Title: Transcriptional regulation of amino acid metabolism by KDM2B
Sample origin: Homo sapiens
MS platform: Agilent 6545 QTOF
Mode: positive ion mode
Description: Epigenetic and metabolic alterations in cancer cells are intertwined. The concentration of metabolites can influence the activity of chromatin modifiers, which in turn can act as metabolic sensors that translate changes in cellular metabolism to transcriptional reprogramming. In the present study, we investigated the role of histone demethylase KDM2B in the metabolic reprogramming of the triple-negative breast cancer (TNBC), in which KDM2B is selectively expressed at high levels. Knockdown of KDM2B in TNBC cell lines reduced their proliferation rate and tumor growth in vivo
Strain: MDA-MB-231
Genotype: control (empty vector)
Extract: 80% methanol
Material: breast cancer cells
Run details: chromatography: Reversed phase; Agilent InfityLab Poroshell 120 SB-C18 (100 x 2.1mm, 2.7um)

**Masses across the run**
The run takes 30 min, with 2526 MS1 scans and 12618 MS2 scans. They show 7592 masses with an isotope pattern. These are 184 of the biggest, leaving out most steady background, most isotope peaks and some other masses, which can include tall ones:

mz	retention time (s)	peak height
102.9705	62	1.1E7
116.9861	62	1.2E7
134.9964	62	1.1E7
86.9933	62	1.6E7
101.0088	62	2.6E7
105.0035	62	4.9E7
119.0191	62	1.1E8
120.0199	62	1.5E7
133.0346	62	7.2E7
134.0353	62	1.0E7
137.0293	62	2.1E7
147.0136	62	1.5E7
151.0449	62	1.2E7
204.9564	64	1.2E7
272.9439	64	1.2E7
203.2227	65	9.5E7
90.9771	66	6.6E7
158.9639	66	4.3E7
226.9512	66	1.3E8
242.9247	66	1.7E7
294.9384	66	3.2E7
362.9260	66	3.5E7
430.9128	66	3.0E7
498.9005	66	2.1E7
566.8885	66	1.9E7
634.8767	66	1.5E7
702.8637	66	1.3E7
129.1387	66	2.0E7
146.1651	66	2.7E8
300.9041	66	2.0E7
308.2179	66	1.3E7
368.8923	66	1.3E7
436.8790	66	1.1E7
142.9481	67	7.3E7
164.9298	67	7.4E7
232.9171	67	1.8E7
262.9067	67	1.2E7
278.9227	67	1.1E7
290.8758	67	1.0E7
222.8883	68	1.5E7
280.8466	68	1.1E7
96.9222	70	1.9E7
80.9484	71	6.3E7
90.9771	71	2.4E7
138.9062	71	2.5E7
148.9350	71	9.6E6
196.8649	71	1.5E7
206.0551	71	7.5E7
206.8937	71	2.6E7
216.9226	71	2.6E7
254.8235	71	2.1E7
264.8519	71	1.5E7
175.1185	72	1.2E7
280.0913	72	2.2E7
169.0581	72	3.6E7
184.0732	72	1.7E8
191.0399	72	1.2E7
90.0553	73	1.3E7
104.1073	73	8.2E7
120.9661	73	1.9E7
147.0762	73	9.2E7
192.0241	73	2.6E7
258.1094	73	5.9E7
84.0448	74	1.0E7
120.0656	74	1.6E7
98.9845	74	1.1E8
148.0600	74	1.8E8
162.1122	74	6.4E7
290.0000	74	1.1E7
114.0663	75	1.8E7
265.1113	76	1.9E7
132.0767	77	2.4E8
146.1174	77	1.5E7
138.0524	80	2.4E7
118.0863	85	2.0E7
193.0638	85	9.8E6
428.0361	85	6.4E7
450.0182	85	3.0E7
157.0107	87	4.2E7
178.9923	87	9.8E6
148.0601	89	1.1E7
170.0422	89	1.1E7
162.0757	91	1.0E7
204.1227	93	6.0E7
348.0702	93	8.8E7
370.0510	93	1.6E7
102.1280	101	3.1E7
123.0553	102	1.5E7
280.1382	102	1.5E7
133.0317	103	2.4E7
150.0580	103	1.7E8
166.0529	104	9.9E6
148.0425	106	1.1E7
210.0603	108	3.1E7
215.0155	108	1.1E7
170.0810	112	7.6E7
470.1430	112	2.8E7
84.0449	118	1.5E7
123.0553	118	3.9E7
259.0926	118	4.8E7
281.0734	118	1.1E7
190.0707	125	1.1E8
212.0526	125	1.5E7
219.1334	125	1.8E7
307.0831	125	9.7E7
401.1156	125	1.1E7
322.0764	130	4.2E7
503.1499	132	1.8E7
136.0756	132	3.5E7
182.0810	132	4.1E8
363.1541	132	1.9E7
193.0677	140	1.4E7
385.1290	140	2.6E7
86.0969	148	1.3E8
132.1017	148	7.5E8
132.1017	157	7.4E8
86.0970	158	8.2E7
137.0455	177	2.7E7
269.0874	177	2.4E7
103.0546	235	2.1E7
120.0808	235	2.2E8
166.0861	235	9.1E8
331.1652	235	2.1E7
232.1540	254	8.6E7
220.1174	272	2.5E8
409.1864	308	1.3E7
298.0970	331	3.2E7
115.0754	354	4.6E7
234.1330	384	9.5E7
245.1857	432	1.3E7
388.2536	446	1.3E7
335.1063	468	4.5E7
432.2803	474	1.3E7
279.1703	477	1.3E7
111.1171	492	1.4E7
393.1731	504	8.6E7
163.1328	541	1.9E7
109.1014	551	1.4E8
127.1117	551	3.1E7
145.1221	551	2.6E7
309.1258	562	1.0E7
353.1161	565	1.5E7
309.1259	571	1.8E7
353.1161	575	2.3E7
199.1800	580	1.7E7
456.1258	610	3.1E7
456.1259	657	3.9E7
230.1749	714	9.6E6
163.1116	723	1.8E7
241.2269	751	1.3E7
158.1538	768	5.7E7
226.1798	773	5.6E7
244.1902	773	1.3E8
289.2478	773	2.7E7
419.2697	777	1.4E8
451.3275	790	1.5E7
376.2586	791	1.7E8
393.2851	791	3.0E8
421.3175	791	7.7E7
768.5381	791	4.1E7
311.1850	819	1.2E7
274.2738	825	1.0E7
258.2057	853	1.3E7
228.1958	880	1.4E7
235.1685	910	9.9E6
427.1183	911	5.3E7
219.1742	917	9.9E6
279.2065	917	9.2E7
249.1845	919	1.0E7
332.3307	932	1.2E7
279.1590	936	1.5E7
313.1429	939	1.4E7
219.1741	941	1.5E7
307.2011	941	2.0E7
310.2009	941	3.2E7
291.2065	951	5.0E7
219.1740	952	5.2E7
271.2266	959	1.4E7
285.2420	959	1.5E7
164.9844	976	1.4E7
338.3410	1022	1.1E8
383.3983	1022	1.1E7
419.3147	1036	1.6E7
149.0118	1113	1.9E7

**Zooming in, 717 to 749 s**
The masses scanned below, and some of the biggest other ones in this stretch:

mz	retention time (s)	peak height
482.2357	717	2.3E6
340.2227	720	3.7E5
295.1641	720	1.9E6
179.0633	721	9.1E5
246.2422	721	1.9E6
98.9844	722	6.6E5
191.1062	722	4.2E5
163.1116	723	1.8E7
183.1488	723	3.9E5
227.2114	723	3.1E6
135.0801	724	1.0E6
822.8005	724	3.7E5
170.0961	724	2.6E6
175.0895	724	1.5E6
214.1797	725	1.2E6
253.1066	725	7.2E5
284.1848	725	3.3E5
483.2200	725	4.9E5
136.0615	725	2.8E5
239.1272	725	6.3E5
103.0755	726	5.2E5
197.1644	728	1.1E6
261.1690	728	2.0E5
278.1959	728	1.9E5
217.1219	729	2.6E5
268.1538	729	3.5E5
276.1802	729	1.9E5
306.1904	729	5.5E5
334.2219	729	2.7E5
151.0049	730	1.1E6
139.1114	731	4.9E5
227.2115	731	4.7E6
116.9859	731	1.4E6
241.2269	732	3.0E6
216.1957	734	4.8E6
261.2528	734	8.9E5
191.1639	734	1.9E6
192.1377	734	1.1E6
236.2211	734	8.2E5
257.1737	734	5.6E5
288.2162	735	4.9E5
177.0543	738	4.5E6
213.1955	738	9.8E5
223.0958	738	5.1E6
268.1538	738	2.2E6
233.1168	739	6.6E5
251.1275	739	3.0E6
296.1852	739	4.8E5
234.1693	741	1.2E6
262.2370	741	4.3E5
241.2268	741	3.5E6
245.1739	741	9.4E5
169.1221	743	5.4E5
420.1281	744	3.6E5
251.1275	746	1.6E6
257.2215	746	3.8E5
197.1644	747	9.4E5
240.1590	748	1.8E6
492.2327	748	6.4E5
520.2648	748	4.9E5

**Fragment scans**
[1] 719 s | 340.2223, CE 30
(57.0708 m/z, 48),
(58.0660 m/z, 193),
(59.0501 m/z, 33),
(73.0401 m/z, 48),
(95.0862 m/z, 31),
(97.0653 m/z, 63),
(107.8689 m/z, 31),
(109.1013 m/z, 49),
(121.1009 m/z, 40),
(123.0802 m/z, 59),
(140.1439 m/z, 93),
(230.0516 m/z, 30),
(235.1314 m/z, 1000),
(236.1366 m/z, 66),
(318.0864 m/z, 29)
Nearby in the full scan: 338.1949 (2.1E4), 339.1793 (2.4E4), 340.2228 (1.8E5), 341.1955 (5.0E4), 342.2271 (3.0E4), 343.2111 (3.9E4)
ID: Low-mass fragments fit 140.1439 C9H18N+, 97.0653 C6H9O+. No formula scored well. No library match.

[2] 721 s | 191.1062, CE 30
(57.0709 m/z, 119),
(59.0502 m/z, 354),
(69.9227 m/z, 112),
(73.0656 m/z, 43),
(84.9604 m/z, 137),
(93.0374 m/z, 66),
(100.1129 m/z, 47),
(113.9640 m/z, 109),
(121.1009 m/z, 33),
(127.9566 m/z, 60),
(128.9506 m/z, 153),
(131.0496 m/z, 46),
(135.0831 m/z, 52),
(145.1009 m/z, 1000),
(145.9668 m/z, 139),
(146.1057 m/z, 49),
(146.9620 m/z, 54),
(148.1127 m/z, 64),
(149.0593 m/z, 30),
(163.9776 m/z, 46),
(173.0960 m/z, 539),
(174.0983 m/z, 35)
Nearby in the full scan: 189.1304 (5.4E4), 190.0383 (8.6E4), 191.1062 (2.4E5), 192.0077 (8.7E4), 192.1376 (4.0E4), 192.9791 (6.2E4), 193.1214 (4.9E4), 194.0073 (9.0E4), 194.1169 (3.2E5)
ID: Composition C12H15O2+; not identified further.
Chance of each structure for C12H14O2 [M+H]+: Butylphthalide, CCCCC1OC(=O)c2ccccc21: 0.26; 12-oxatricyclo[4.4.3.01,6]trideca-3,8-dien-11-one, O=C1OCC23CC=CCC12CC=CC3: 0.05; 3-methyl-6-phenyloxan-2-one, CC1CCC(c2ccccc2)OC1=O: 0.05; not listed: 0.64

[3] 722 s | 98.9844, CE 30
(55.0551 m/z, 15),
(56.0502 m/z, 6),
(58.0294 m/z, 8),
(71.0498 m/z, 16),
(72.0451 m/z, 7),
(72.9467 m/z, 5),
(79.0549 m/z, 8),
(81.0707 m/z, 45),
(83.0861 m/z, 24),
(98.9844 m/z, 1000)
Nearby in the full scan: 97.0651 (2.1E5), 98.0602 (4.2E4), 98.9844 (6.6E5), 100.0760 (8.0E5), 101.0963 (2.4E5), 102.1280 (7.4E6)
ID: No formula scored well. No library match.

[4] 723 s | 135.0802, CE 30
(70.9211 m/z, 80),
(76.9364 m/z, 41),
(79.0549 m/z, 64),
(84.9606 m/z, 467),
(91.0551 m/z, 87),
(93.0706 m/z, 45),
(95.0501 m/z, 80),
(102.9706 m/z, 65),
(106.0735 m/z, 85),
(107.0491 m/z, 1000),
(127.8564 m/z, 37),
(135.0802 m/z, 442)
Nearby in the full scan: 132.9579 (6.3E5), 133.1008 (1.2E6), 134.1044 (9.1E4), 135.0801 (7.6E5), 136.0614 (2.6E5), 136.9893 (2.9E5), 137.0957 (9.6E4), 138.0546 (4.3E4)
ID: Composition C9H11O+; not identified further.

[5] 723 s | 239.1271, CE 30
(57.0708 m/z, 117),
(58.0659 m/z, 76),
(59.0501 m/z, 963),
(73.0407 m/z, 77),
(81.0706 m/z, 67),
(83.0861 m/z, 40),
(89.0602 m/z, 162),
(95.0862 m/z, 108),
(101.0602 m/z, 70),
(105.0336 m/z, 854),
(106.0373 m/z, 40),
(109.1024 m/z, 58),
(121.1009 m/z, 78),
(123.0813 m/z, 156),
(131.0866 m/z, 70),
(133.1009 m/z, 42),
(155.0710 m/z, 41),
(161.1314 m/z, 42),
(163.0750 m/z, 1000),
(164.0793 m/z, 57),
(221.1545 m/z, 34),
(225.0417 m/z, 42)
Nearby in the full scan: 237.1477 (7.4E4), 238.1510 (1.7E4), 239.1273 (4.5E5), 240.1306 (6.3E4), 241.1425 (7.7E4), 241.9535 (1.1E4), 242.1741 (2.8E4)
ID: Ion C13H19O4+, likely [M+H]+ of C13H18O4; structure open.
Chance of each structure for C13H18O4 [M+H]+: 2-[2-(2-methoxyethoxy)ethoxy]-1-phenylethanone, COCCOCCOCC(=O)c1ccccc1: 0.14; 1-(2-hydroxypropoxy)propan-2-yl benzoate, CC(O)COCC(C)OC(=O)c1ccccc1: 0.09; not listed: 0.77

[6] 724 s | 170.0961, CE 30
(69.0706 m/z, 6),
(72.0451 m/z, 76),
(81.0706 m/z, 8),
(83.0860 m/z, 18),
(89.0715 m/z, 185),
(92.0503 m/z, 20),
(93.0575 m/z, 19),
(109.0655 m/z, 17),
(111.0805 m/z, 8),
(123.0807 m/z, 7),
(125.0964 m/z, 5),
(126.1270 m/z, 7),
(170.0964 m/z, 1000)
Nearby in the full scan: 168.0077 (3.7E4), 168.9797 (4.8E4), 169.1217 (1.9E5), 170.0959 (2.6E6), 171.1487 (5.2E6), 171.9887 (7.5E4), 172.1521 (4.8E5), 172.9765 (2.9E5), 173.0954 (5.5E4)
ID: Precursor loses C6H6 to 92.0503. Composition C12H12N+; not identified further.

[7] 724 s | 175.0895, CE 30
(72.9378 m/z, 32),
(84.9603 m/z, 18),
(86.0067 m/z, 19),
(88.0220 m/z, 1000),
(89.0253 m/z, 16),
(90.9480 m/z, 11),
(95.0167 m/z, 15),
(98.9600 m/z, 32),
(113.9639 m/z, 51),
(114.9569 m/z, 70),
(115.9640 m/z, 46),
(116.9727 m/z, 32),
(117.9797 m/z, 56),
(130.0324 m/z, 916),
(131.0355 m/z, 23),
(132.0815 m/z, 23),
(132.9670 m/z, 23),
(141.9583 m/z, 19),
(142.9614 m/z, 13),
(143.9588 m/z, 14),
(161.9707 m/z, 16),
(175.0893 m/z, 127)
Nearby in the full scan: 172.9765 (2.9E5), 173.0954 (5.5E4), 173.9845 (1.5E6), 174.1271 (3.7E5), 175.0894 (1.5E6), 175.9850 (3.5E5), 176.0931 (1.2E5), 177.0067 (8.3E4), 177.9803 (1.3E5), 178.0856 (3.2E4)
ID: Precursor loses C2H7N to 130.0324. Ion C7H15N2OS+, likely [M+H]+ of C7H14N2OS; structure open.
Chance of each structure for C7H14N2OS [M+H]+: N,N-dimethylmorpholine-4-carbothioamide, CN(C)C(=S)N1CCOCC1: 0.37; not listed: 0.63

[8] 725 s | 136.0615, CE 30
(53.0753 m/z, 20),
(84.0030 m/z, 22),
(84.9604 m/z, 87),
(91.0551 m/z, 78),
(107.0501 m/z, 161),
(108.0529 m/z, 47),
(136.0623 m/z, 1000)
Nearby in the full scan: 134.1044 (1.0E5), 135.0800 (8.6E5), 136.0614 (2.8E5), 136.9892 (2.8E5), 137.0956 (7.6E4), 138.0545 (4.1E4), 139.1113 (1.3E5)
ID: Tentative composition C5H6N5+. This scan alone may not settle the call.

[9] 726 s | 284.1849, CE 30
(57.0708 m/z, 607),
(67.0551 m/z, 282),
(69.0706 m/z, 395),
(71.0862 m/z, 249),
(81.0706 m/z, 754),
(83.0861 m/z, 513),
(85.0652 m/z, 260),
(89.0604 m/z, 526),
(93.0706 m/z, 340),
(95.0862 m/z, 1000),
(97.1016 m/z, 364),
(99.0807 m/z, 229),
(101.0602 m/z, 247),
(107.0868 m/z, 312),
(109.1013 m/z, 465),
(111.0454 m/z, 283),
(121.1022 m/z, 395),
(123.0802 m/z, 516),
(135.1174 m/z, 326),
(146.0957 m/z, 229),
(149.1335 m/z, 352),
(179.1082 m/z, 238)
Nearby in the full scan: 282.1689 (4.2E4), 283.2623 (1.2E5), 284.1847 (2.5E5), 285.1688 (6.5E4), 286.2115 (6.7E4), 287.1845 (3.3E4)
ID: Composition C15H26NO4+; not identified further.

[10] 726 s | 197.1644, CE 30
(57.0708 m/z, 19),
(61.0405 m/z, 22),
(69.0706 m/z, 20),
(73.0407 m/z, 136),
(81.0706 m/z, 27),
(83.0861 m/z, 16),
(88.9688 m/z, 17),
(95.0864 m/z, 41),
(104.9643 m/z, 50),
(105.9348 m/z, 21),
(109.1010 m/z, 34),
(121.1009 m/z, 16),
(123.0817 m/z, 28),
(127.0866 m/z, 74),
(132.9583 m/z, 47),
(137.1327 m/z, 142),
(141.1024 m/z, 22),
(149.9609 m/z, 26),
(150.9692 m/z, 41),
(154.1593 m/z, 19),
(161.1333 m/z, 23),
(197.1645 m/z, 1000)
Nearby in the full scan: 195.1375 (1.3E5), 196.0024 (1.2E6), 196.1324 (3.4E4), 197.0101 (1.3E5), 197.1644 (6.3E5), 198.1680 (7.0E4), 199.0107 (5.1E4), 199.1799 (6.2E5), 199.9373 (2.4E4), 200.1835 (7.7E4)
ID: Ion C11H21N2O+, likely [M+H]+ of C11H20N2O; structure open.
Chance of each structure for C11H20N2O [M+H]+: CC(C)=CCCC(C)=CCNC(N)=O (in silico): 0.06; 7,7,9-trimethyl-1-oxa-3-azaspiro[4.5]dec-2-en-2-amine, CC1CC(C)(C)CC2(CN=C(N)O2)C1: 0.05; not listed: 0.89

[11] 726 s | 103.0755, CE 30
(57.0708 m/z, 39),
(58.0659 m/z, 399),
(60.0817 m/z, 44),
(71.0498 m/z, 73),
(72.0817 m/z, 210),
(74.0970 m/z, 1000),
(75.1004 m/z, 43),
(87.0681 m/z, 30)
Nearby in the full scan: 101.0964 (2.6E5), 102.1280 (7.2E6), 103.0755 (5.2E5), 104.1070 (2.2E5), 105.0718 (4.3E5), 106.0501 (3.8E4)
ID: Tentative composition C5H11O2+.

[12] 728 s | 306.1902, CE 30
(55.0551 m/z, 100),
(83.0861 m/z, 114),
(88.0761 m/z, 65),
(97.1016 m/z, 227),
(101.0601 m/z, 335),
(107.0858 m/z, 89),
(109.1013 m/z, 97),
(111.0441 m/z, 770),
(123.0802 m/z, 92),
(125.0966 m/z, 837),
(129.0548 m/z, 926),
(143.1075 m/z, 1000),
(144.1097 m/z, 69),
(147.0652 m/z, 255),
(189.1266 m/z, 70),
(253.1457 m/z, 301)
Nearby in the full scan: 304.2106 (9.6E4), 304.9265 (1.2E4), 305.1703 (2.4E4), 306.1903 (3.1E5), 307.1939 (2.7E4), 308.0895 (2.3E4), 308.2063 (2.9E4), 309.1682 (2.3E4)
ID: Composition C14H28NO6+; not identified further.

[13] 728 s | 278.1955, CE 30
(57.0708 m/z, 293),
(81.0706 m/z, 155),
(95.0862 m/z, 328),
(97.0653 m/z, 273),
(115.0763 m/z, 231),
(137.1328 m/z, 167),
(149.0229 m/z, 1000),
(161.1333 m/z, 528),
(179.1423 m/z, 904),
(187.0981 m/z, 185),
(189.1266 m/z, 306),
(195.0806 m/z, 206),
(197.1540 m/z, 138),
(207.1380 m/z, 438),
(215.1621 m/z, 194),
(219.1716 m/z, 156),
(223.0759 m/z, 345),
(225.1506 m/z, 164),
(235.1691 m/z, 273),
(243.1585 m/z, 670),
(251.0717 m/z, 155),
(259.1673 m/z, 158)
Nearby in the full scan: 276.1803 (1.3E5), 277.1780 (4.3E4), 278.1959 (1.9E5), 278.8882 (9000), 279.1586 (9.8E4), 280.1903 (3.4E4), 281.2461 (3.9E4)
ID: Tentative composition C13H28NO5+. Another ion of the same compound would help confirm this.

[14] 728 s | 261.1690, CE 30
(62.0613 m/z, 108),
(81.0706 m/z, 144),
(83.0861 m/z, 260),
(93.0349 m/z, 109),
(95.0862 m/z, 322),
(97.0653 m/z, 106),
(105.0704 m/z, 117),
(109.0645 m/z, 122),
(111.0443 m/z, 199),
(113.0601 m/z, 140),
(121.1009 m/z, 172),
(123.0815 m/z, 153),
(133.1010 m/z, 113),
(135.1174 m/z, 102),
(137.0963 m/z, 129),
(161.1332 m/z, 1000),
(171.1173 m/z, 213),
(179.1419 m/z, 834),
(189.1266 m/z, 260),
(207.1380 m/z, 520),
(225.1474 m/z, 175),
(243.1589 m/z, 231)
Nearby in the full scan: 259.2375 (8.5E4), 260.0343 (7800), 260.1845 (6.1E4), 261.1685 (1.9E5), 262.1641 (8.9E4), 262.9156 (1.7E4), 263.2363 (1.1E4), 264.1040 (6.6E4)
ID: Precursor loses H2O to 243.1589, 3 H2O to 207.1380. [M+H]+ of C13H24O5; a weak lead is 3-hydroxytridecanedioic acid, O=C(O)CCCCCCCCCC(O)CC(=O)O or something close to it.
Chance of each structure for C13H24O5 [M+H]+: 3-hydroxytridecanedioic acid, O=C(O)CCCCCCCCCC(O)CC(=O)O: 0.38; 2-hydroxytridecanedioic acid, O=C(O)CCCCCCCCCCC(O)C(=O)O: 0.04; not listed: 0.58

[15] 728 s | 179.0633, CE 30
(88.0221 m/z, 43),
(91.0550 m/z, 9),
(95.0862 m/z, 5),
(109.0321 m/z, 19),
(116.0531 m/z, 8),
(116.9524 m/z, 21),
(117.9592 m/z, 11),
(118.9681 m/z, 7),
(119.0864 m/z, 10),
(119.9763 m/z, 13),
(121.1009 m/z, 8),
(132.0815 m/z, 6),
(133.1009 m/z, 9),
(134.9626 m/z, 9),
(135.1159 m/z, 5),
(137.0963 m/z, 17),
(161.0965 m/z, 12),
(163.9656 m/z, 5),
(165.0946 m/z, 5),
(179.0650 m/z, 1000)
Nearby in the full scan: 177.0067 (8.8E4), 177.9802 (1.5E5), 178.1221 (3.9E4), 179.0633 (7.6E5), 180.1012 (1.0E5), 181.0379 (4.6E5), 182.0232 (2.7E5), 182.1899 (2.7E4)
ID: Low-mass fragments fit 132.0815 C9H10N+, 119.0864 C9H11+, 91.0550 C7H7+. No formula scored well. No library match.

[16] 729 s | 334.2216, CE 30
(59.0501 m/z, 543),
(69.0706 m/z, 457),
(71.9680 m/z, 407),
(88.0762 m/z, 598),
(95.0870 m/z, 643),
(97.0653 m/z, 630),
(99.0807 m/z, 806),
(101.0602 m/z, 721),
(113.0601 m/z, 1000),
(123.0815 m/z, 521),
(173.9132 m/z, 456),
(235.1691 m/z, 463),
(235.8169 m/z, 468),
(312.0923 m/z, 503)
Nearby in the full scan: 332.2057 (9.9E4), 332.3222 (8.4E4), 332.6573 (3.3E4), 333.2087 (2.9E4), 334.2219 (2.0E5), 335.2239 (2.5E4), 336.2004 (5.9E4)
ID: Tentative composition C16H32NO6+.

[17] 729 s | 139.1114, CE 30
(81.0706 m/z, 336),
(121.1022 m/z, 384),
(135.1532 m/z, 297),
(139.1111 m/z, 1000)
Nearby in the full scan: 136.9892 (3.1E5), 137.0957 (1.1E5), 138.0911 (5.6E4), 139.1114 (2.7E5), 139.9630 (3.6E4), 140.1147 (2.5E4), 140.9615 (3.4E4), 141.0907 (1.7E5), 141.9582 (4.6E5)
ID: Precursor loses H2O to 121.1022. Ion C9H15O+, likely [M+H]+ of C9H14O; structure open.
Chance of each structure for C9H14O [M+H]+: CC(C)C1C=CC(=O)CC1: 0.37; bicyclo[3.3.1]non-2-en-1-ol, OC12C=CCC(CCC1)C2: 0.06; 6-ethenylbicyclo[4.1.0]heptan-2-ol, C=CC12CCCC(O)C1C2: 0.05; not listed: 0.52

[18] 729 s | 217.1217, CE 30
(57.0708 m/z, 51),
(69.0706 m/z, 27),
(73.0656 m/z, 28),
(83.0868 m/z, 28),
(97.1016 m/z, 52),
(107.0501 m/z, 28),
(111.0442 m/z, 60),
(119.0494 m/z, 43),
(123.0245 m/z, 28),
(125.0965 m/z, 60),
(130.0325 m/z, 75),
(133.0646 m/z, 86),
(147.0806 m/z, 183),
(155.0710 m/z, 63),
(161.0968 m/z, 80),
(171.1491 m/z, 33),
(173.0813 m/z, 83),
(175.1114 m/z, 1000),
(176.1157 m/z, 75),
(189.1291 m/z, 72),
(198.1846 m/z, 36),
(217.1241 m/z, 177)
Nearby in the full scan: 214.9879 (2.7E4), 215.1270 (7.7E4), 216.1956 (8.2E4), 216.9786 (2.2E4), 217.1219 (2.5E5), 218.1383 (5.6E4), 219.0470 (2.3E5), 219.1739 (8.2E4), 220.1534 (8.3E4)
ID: Composition C14H17O2+; not identified further.

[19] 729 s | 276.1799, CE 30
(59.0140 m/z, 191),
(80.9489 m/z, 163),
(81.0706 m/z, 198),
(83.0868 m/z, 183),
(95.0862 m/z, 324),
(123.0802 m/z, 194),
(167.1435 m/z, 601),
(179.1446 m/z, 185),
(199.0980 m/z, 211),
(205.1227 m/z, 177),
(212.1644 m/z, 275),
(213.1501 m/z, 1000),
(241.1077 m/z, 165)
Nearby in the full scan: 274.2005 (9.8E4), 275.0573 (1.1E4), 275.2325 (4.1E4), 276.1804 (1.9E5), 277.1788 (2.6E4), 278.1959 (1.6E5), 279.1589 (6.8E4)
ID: Precursor loses CH2O2 + H2O to 212.1644. Tentative composition C13H26NO5+.

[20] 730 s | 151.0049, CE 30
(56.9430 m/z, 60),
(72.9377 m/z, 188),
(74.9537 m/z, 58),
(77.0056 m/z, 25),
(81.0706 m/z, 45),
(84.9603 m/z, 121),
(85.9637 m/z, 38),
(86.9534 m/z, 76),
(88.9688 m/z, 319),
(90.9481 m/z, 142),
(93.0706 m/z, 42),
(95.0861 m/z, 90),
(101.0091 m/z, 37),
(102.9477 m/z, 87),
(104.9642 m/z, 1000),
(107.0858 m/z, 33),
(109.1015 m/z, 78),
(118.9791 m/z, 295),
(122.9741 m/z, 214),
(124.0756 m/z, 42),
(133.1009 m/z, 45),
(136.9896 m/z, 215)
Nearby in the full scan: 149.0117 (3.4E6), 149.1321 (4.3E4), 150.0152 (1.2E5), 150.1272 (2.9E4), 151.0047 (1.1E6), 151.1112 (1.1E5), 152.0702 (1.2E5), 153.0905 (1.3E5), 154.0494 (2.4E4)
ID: Likely inorganic or metal-containing ion.

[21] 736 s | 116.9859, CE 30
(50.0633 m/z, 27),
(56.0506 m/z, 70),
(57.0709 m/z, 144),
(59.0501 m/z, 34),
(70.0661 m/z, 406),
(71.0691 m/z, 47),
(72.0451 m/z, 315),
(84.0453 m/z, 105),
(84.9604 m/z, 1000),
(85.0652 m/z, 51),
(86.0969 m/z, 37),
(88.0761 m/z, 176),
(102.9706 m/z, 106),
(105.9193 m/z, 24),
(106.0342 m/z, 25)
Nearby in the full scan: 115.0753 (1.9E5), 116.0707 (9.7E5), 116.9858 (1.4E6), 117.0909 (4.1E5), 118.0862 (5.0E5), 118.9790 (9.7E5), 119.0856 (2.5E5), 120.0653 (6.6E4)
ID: Precursor loses CH4O to 84.9604. No formula scored well. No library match.

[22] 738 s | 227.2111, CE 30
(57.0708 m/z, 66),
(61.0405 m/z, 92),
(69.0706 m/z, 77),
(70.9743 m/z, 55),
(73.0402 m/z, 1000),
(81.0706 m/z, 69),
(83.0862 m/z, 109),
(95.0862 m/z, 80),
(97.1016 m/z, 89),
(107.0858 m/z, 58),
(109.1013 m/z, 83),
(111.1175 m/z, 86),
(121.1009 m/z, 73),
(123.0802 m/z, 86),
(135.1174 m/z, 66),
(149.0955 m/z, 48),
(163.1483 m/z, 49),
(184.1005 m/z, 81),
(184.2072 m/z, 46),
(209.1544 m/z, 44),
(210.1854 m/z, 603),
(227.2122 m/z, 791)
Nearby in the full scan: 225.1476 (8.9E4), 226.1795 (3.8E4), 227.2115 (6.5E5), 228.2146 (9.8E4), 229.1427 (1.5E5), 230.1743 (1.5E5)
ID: Ion C13H27N2O+, likely [M+H]+ of C13H26N2O; structure open.

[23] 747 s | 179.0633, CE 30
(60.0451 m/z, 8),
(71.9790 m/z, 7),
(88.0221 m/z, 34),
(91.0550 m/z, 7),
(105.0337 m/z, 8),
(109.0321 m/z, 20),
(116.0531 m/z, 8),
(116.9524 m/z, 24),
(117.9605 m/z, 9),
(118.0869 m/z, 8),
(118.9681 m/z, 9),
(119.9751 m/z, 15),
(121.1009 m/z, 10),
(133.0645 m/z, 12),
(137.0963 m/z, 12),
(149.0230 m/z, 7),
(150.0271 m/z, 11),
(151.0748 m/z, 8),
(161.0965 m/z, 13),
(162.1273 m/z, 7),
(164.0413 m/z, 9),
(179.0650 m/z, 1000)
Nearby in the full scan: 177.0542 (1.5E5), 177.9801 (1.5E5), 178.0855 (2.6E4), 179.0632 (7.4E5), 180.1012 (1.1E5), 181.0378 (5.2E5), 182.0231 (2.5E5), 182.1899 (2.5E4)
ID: Low-mass fragments fit 118.0869 C5H12NO2+, 91.0550 C7H7+. No formula scored well. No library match.

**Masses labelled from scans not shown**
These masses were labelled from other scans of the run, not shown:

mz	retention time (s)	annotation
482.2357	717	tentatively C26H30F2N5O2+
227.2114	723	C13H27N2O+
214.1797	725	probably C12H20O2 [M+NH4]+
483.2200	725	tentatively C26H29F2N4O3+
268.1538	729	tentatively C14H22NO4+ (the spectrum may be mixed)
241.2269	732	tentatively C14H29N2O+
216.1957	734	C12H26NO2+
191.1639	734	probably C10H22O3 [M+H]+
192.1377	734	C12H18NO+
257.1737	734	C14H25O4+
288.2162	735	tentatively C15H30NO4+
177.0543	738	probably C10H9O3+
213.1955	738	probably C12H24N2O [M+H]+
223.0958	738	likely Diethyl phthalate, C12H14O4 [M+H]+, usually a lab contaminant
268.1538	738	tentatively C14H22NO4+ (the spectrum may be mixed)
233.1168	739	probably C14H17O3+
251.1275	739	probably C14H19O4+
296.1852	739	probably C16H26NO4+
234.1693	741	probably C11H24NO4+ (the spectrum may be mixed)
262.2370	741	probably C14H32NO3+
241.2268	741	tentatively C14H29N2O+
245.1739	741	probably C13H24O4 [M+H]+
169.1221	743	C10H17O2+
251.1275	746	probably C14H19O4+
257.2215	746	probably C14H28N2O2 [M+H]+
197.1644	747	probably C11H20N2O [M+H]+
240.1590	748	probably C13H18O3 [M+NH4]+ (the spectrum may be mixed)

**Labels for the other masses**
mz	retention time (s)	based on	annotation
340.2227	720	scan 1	no label
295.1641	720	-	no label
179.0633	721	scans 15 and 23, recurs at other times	no label (perhaps background, or a peak's tail)
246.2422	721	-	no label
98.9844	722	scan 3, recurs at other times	no label (perhaps background, or a peak's tail)
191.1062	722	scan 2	C12H15O2+
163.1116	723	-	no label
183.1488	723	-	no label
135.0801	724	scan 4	C9H11O+
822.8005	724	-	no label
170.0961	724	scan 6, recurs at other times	probably C12H12N+ (perhaps background, or a peak's tail)
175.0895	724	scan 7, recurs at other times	probably C7H14N2OS [M+H]+ (perhaps background, or a peak's tail)
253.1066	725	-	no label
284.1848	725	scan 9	C15H26NO4+
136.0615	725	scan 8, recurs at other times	tentatively C5H6N5+ (perhaps background, or a peak's tail)
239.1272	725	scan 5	probably C13H18O4 [M+H]+
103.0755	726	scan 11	tentatively C5H11O2+
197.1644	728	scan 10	probably C11H20N2O [M+H]+
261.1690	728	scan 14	tentatively 3-hydroxytridecanedioic acid or an isomer, C13H24O5 [M+H]+
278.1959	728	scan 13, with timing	probably [M+NH4]+ of the molecule that gives 261.1690 (tentatively 3-hydroxytridecanedioic acid or an isomer)
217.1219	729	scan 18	C14H17O2+
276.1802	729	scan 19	tentatively C13H26NO5+
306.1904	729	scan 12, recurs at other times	C14H28NO6+ (perhaps background, or a peak's tail)
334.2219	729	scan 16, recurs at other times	tentatively C16H32NO6+ (perhaps background, or a peak's tail)
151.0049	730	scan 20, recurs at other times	probably an inorganic or metal-containing ion (perhaps background, or a peak's tail)
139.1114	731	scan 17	probably C9H14O [M+H]+
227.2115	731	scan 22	probably C13H26N2O [M+H]+
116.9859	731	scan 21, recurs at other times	no label (perhaps background, or a peak's tail)
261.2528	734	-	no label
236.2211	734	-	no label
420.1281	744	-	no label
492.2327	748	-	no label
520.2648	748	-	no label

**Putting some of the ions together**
- At 728 s, 2 masses probably come from one molecule, tentatively 3-hydroxytridecanedioic acid or an isomer (C13H24O5): 261.1690 [M+H]+ and 278.1959 [M+NH4]+.